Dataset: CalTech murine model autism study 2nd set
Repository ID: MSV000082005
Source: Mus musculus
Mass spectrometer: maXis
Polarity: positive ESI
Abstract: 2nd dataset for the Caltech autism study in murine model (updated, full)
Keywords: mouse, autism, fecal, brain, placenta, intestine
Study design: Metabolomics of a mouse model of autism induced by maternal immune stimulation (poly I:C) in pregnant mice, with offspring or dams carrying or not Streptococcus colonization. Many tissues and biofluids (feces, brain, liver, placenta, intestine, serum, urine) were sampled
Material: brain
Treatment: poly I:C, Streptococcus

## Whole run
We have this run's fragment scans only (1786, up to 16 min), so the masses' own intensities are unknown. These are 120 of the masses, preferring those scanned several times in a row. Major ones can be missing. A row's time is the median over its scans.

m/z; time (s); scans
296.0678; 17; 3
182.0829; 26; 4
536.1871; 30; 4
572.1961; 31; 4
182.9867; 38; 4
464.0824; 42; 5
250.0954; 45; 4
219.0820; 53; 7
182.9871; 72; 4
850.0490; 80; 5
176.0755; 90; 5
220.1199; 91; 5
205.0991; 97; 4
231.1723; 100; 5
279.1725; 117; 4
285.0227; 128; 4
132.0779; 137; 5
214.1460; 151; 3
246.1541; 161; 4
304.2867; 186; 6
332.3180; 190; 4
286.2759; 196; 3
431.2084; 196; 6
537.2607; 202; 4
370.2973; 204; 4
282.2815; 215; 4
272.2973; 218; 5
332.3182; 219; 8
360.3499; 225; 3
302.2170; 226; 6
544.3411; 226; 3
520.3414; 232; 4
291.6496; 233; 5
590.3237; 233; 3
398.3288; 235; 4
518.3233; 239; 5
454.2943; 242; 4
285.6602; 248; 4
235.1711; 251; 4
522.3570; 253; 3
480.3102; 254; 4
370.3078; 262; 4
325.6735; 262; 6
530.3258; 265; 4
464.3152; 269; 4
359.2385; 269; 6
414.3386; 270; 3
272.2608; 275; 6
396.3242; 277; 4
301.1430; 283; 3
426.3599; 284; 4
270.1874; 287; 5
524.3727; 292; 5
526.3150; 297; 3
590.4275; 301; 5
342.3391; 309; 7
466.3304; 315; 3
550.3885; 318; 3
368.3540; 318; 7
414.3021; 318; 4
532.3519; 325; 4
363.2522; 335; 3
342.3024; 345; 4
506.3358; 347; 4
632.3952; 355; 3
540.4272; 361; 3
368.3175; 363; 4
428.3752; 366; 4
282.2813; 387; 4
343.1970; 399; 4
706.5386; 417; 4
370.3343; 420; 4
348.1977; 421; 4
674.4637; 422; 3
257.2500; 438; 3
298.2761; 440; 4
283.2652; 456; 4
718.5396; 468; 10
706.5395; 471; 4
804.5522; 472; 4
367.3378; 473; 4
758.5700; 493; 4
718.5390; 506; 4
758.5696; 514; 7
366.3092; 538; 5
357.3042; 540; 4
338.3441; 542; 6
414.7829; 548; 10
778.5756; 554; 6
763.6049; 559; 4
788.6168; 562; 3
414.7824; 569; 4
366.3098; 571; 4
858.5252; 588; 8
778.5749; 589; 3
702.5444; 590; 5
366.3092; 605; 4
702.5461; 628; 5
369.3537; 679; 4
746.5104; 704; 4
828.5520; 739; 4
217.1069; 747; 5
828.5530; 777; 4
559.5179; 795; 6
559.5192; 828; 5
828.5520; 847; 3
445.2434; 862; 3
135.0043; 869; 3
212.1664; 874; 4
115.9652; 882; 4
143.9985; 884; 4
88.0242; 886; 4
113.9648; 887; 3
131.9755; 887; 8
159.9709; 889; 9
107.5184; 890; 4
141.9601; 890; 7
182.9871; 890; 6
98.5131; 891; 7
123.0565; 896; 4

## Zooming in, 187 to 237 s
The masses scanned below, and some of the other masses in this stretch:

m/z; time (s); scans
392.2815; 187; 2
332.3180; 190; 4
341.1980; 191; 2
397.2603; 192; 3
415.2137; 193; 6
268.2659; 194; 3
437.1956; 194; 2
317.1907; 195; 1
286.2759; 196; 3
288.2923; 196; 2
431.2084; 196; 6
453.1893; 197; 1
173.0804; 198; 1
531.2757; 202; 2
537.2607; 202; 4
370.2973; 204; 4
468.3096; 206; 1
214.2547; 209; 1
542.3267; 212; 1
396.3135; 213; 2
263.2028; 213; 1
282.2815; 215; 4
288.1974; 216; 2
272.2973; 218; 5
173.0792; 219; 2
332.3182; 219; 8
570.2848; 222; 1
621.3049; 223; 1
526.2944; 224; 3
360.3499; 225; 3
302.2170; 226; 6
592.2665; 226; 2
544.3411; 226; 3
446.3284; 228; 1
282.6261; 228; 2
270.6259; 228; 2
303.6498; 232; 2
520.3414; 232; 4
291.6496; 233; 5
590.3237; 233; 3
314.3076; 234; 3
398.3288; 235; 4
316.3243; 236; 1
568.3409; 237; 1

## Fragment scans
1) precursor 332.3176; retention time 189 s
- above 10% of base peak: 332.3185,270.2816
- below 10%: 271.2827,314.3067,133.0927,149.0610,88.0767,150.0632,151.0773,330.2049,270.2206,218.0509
Ion formula probably C19H42NO3+. This scan alone may not settle the call.
Peak formulas, by exact mass: m/z 332.3185 C19H42NO3+ precursor; m/z 314.3067 C19H40NO2+ loss of H2O; m/z 270.2816 C17H36NO+ loss of C2H6O2; m/z 88.0767 C4H10NO+

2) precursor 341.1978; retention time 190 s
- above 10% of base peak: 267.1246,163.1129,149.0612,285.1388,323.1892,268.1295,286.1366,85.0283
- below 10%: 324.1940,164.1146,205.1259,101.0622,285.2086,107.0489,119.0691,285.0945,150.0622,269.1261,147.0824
Ion C18H29O6+, likely [M+H]+ of C18H28O6; structure open.
Chance of each structure for C18H28O6 [M+H]+: CC(C)(C)c1cc(CCC(=O)OCC(CO)(CO)CO)ccc1O (in silico) 21%; something else 79%
Peak formulas, by exact mass: m/z 323.1892 C18H27O5+ loss of H2O; m/z 285.2086 C16H29O4+ loss of C2O2; m/z 267.1246 C14H19O5+ loss of C4H10O; m/z 205.1259 C13H17O2+; m/z 163.1129 C11H15O+; m/z 149.0612 C9H9O2+; m/z 147.0824 C10H11O+; m/z 119.0691 C5H11O3+; m/z 107.0489 C7H7O+; m/z 85.0283 C4H5O2+

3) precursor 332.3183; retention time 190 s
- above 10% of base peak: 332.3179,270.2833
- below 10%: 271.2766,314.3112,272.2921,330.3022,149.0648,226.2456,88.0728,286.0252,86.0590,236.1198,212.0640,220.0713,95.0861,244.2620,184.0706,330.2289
Ion formula probably C19H42NO3+. This scan alone may not settle the call.
Peak formulas, by exact mass: m/z 332.3179 C19H42NO3+ precursor; m/z 270.2833 C17H36NO+ loss of C2H6O2; m/z 244.2620 C15H34NO+ loss of C4H8O2; m/z 95.0861 C7H11+; m/z 86.0590 C4H8NO+

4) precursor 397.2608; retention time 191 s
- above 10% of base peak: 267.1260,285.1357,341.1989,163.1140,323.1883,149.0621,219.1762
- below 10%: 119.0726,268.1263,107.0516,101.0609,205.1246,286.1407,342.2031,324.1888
[M+H]+ of C22H36O6; a weak lead is CC(C)(C)c1cc(CCC(=O)OCC(CO)(CO)CO)cc(C(C)(C)C)c1O or something close to it. Likely class: Fatty Acyls.
Chance of each structure for C22H36O6 [M+H]+: CC(C)(C)c1cc(CCC(=O)OCC(CO)(CO)CO)cc(C(C)(C)C)c1O 45%; something else 55%
Peak formulas, by exact mass: m/z 341.1989 C18H29O6+ loss of C4H8; m/z 323.1883 C18H27O5+ loss of C4H10O; m/z 285.1357 C14H21O6+; m/z 267.1260 C14H19O5+; m/z 219.1762 C15H23O+; m/z 205.1246 C13H17O2+; m/z 163.1140 C11H15O+; m/z 149.0621 C9H9O2+; m/z 119.0726 C5H11O3+; m/z 107.0516 C7H7O+; m/z 101.0609 C5H9O2+

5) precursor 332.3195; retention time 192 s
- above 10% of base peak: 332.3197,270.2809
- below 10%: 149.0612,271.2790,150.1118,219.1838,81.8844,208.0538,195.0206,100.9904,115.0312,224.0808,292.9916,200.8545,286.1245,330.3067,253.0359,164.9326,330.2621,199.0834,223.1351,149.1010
Ion formula probably C19H42NO3+. This scan alone may not settle the call.

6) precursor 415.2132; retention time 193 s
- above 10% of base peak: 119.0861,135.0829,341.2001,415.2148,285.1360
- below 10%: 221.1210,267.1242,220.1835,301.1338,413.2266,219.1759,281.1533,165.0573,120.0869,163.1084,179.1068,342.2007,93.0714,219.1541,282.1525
Composition C24H31O6+; not identified further.
Peak formulas, by exact mass: m/z 415.2148 C24H31O6+ precursor; m/z 285.1360 C14H21O6+; m/z 281.1533 C19H21O2+; m/z 267.1242 C14H19O5+; m/z 221.1210 C13H17O3+; m/z 219.1759 C15H23O+; m/z 179.1068 C11H15O2+; m/z 165.0573 C9H9O3+; m/z 135.0829 C9H11O+; m/z 119.0861 C9H11+; m/z 93.0714 C7H9+

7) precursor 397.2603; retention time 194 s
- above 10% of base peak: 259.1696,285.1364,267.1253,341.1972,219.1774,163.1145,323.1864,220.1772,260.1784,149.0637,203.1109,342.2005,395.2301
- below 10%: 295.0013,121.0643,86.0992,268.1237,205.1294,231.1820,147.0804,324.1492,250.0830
Ion formula probably C22H37O6+.
Peak formulas, by exact mass: m/z 341.1972 C18H29O6+ loss of C4H8; m/z 323.1864 C18H27O5+ loss of C4H10O; m/z 285.1364 C14H21O6+; m/z 267.1253 C14H19O5+; m/z 219.1774 C15H23O+; m/z 163.1145 C11H15O+; m/z 147.0804 C10H11O+; m/z 121.0643 C8H9O+

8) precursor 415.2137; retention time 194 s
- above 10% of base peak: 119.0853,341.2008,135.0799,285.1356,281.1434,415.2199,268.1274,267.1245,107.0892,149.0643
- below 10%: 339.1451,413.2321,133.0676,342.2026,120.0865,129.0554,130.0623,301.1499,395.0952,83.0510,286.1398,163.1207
Ion formula probably C24H31O6+.
Peak formulas, by exact mass: m/z 285.1356 C14H21O6+; m/z 267.1245 C14H19O5+; m/z 135.0799 C9H11O+; m/z 129.0554 C6H9O3+; m/z 119.0853 C9H11+; m/z 83.0510 C5H7O+

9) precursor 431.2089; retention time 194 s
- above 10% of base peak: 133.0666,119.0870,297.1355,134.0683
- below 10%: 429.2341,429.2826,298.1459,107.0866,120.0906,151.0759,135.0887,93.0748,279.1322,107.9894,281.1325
Ion formula probably C24H31O7+. This scan alone may not settle the call.
Peak formulas, by exact mass: m/z 297.1355 C15H21O6+; m/z 281.1325 C22H17+; m/z 151.0759 C9H11O2+; m/z 133.0666 C9H9O+; m/z 119.0870 C9H11+; m/z 107.0866 C8H11+

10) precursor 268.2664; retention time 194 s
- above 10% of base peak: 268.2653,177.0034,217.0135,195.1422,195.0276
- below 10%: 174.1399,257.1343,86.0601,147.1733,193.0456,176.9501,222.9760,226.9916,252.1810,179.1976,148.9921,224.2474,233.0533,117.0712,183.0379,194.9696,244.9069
Ion formula probably C17H34NO+. Another ion of the same compound would help confirm this.

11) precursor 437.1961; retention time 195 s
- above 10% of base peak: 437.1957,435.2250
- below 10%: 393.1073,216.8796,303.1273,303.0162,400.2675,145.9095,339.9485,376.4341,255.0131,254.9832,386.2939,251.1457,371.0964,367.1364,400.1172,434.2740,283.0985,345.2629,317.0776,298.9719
Ion formula probably C24H30NaO6+. Another ion of the same compound would help confirm this.

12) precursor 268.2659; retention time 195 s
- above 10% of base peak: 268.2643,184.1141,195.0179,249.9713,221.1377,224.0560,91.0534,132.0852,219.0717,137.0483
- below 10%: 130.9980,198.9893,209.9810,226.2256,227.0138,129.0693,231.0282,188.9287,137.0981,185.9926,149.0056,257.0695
Ion formula probably C17H34NO+. Another ion of the same compound would help confirm this.

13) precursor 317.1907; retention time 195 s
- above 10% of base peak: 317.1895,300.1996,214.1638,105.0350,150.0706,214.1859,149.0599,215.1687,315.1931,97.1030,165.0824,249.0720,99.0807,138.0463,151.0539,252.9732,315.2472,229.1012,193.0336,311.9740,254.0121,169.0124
By mass alone: 97.1030 C7H13+. No formula scored well. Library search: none.

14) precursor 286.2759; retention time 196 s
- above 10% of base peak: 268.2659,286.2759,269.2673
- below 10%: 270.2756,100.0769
Ion C17H36NO2+, likely [M+H]+ of C17H35NO2; structure open. This scan alone may not settle the call.
Chance of each structure for C17H35NO2 [M+H]+: 3-dehydro-15-methylhexadecasphinganine, CC(C)CCCCCCCCCCCC(=O)C(N)CO 7%; something else 93%
Peak formulas, by exact mass: m/z 286.2759 C17H36NO2+ precursor; m/z 268.2659 C17H34NO+ loss of H2O; m/z 100.0769 C5H10NO+

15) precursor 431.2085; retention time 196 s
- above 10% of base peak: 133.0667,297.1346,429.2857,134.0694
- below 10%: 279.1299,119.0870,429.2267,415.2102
Ion formula probably C24H31O7+. This scan alone may not settle the call.
Peak formulas, by exact mass: m/z 297.1346 C15H21O6+; m/z 133.0667 C9H9O+; m/z 119.0870 C9H11+

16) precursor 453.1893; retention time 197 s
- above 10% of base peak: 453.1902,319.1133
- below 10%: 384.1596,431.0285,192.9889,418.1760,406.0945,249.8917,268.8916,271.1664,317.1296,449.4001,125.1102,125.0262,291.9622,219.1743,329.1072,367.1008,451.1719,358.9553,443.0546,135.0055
Ion formula probably C24H30NaO7+. Another ion of the same compound would help confirm this.

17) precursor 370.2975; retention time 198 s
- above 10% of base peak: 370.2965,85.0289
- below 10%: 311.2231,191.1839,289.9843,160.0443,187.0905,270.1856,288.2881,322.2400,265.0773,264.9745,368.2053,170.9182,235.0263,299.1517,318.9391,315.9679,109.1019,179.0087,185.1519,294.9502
Composition C21H40NO4+; not identified further.
Peak formulas, by exact mass: m/z 370.2965 C21H40NO4+ precursor; m/z 322.2400 C19H32NO3+; m/z 311.2231 C18H31O4+ loss of C3H9N; m/z 288.2881 C17H38NO2+ loss of C4H2O2; m/z 109.1019 C8H13+; m/z 85.0289 C4H5O2+

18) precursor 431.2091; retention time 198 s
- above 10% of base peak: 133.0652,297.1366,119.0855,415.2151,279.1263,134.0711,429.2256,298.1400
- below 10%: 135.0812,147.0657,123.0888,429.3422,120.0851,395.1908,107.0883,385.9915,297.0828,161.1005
Ion formula probably C24H31O7+. This scan alone may not settle the call.
Peak formulas, by exact mass: m/z 395.1908 C24H27O5+ loss of 2 H2O; m/z 297.1366 C15H21O6+; m/z 279.1263 C15H19O5+; m/z 147.0657 C6H11O4+; m/z 135.0812 C9H11O+; m/z 133.0652 C9H9O+; m/z 119.0855 C9H11+

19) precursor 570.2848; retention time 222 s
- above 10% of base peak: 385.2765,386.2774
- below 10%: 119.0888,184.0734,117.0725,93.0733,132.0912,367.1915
Ion formula probably C28H45NO9P+.
Peak formulas, by exact mass: m/z 367.1915 C16H32O7P+; m/z 184.0734 C5H15NO4P+

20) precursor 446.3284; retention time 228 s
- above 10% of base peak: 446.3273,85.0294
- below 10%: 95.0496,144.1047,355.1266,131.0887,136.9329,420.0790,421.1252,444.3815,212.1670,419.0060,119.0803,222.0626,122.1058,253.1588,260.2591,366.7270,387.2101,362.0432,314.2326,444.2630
Ion formula probably C27H44NO4+.

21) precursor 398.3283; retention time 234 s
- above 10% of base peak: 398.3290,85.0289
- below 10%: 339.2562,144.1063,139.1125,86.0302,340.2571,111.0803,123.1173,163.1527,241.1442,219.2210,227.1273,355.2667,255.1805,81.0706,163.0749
Composition C23H44NO4+; not identified further. Likely class: Fatty Acyls.
Peak formulas, by exact mass: m/z 398.3290 C23H44NO4+ precursor; m/z 339.2562 C20H35O4+ loss of C3H9N; m/z 241.1442 C13H21O4+; m/z 227.1273 C12H19O4+; m/z 163.0749 C10H11O2+; m/z 139.1125 C9H15O+; m/z 123.1173 C9H15+; m/z 111.0803 C7H11O+; m/z 85.0289 C4H5O2+; m/z 81.0706 C6H9+

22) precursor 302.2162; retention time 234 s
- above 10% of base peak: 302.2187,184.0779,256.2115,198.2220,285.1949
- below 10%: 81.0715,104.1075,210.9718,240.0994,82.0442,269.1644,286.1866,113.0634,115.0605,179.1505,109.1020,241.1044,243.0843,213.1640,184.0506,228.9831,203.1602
Ion formula probably C16H32NO2S+. This scan alone may not settle the call.

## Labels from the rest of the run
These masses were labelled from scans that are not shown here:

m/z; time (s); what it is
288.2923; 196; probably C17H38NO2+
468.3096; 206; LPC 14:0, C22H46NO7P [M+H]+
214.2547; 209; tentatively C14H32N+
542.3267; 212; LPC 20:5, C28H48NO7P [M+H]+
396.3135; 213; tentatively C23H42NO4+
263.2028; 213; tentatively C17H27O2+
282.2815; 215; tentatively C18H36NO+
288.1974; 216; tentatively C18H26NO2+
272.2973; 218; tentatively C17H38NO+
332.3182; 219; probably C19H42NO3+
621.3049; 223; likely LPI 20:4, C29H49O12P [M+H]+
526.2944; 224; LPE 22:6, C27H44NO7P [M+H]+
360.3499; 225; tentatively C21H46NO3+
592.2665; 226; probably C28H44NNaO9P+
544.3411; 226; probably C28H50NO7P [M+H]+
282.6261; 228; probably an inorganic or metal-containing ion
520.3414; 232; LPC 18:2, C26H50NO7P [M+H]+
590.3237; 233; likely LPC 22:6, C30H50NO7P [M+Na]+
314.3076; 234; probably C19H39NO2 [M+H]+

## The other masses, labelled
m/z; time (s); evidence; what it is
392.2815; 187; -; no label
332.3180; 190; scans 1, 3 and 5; tentatively C19H42NO3+
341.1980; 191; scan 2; probably C18H28O6 [M+H]+
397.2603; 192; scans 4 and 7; tentatively CC(C)(C)c1cc(CCC(=O)OCC(CO)(CO)CO)cc(C(C)(C)C)c1O or an isomer, C22H36O6 [M+H]+, usually a lab contaminant
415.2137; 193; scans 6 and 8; C24H31O6+
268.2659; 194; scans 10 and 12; tentatively C17H34NO+
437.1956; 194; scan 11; tentatively C24H30NaO6+
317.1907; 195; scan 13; no label
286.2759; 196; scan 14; probably C17H35NO2 [M+H]+
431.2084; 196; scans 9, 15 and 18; tentatively C24H31O7+
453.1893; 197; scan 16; tentatively C24H30NaO7+
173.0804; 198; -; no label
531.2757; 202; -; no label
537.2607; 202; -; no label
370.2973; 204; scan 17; C21H40NO4+
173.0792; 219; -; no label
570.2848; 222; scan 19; tentatively C28H45NO9P+
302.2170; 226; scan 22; tentatively C16H32NO2S+
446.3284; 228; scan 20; tentatively C27H44NO4+
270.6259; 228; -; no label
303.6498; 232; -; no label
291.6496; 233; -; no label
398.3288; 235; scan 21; C23H44NO4+
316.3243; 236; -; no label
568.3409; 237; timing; probably [M+H]+ of the molecule that gives 590.3237 (likely LPC 22:6)

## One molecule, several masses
- At 233 s, 2 masses probably come from one molecule, likely LPC 22:6 (C30H50NO7P): 590.3237 [M+Na]+ and 568.3409 [M+H]+.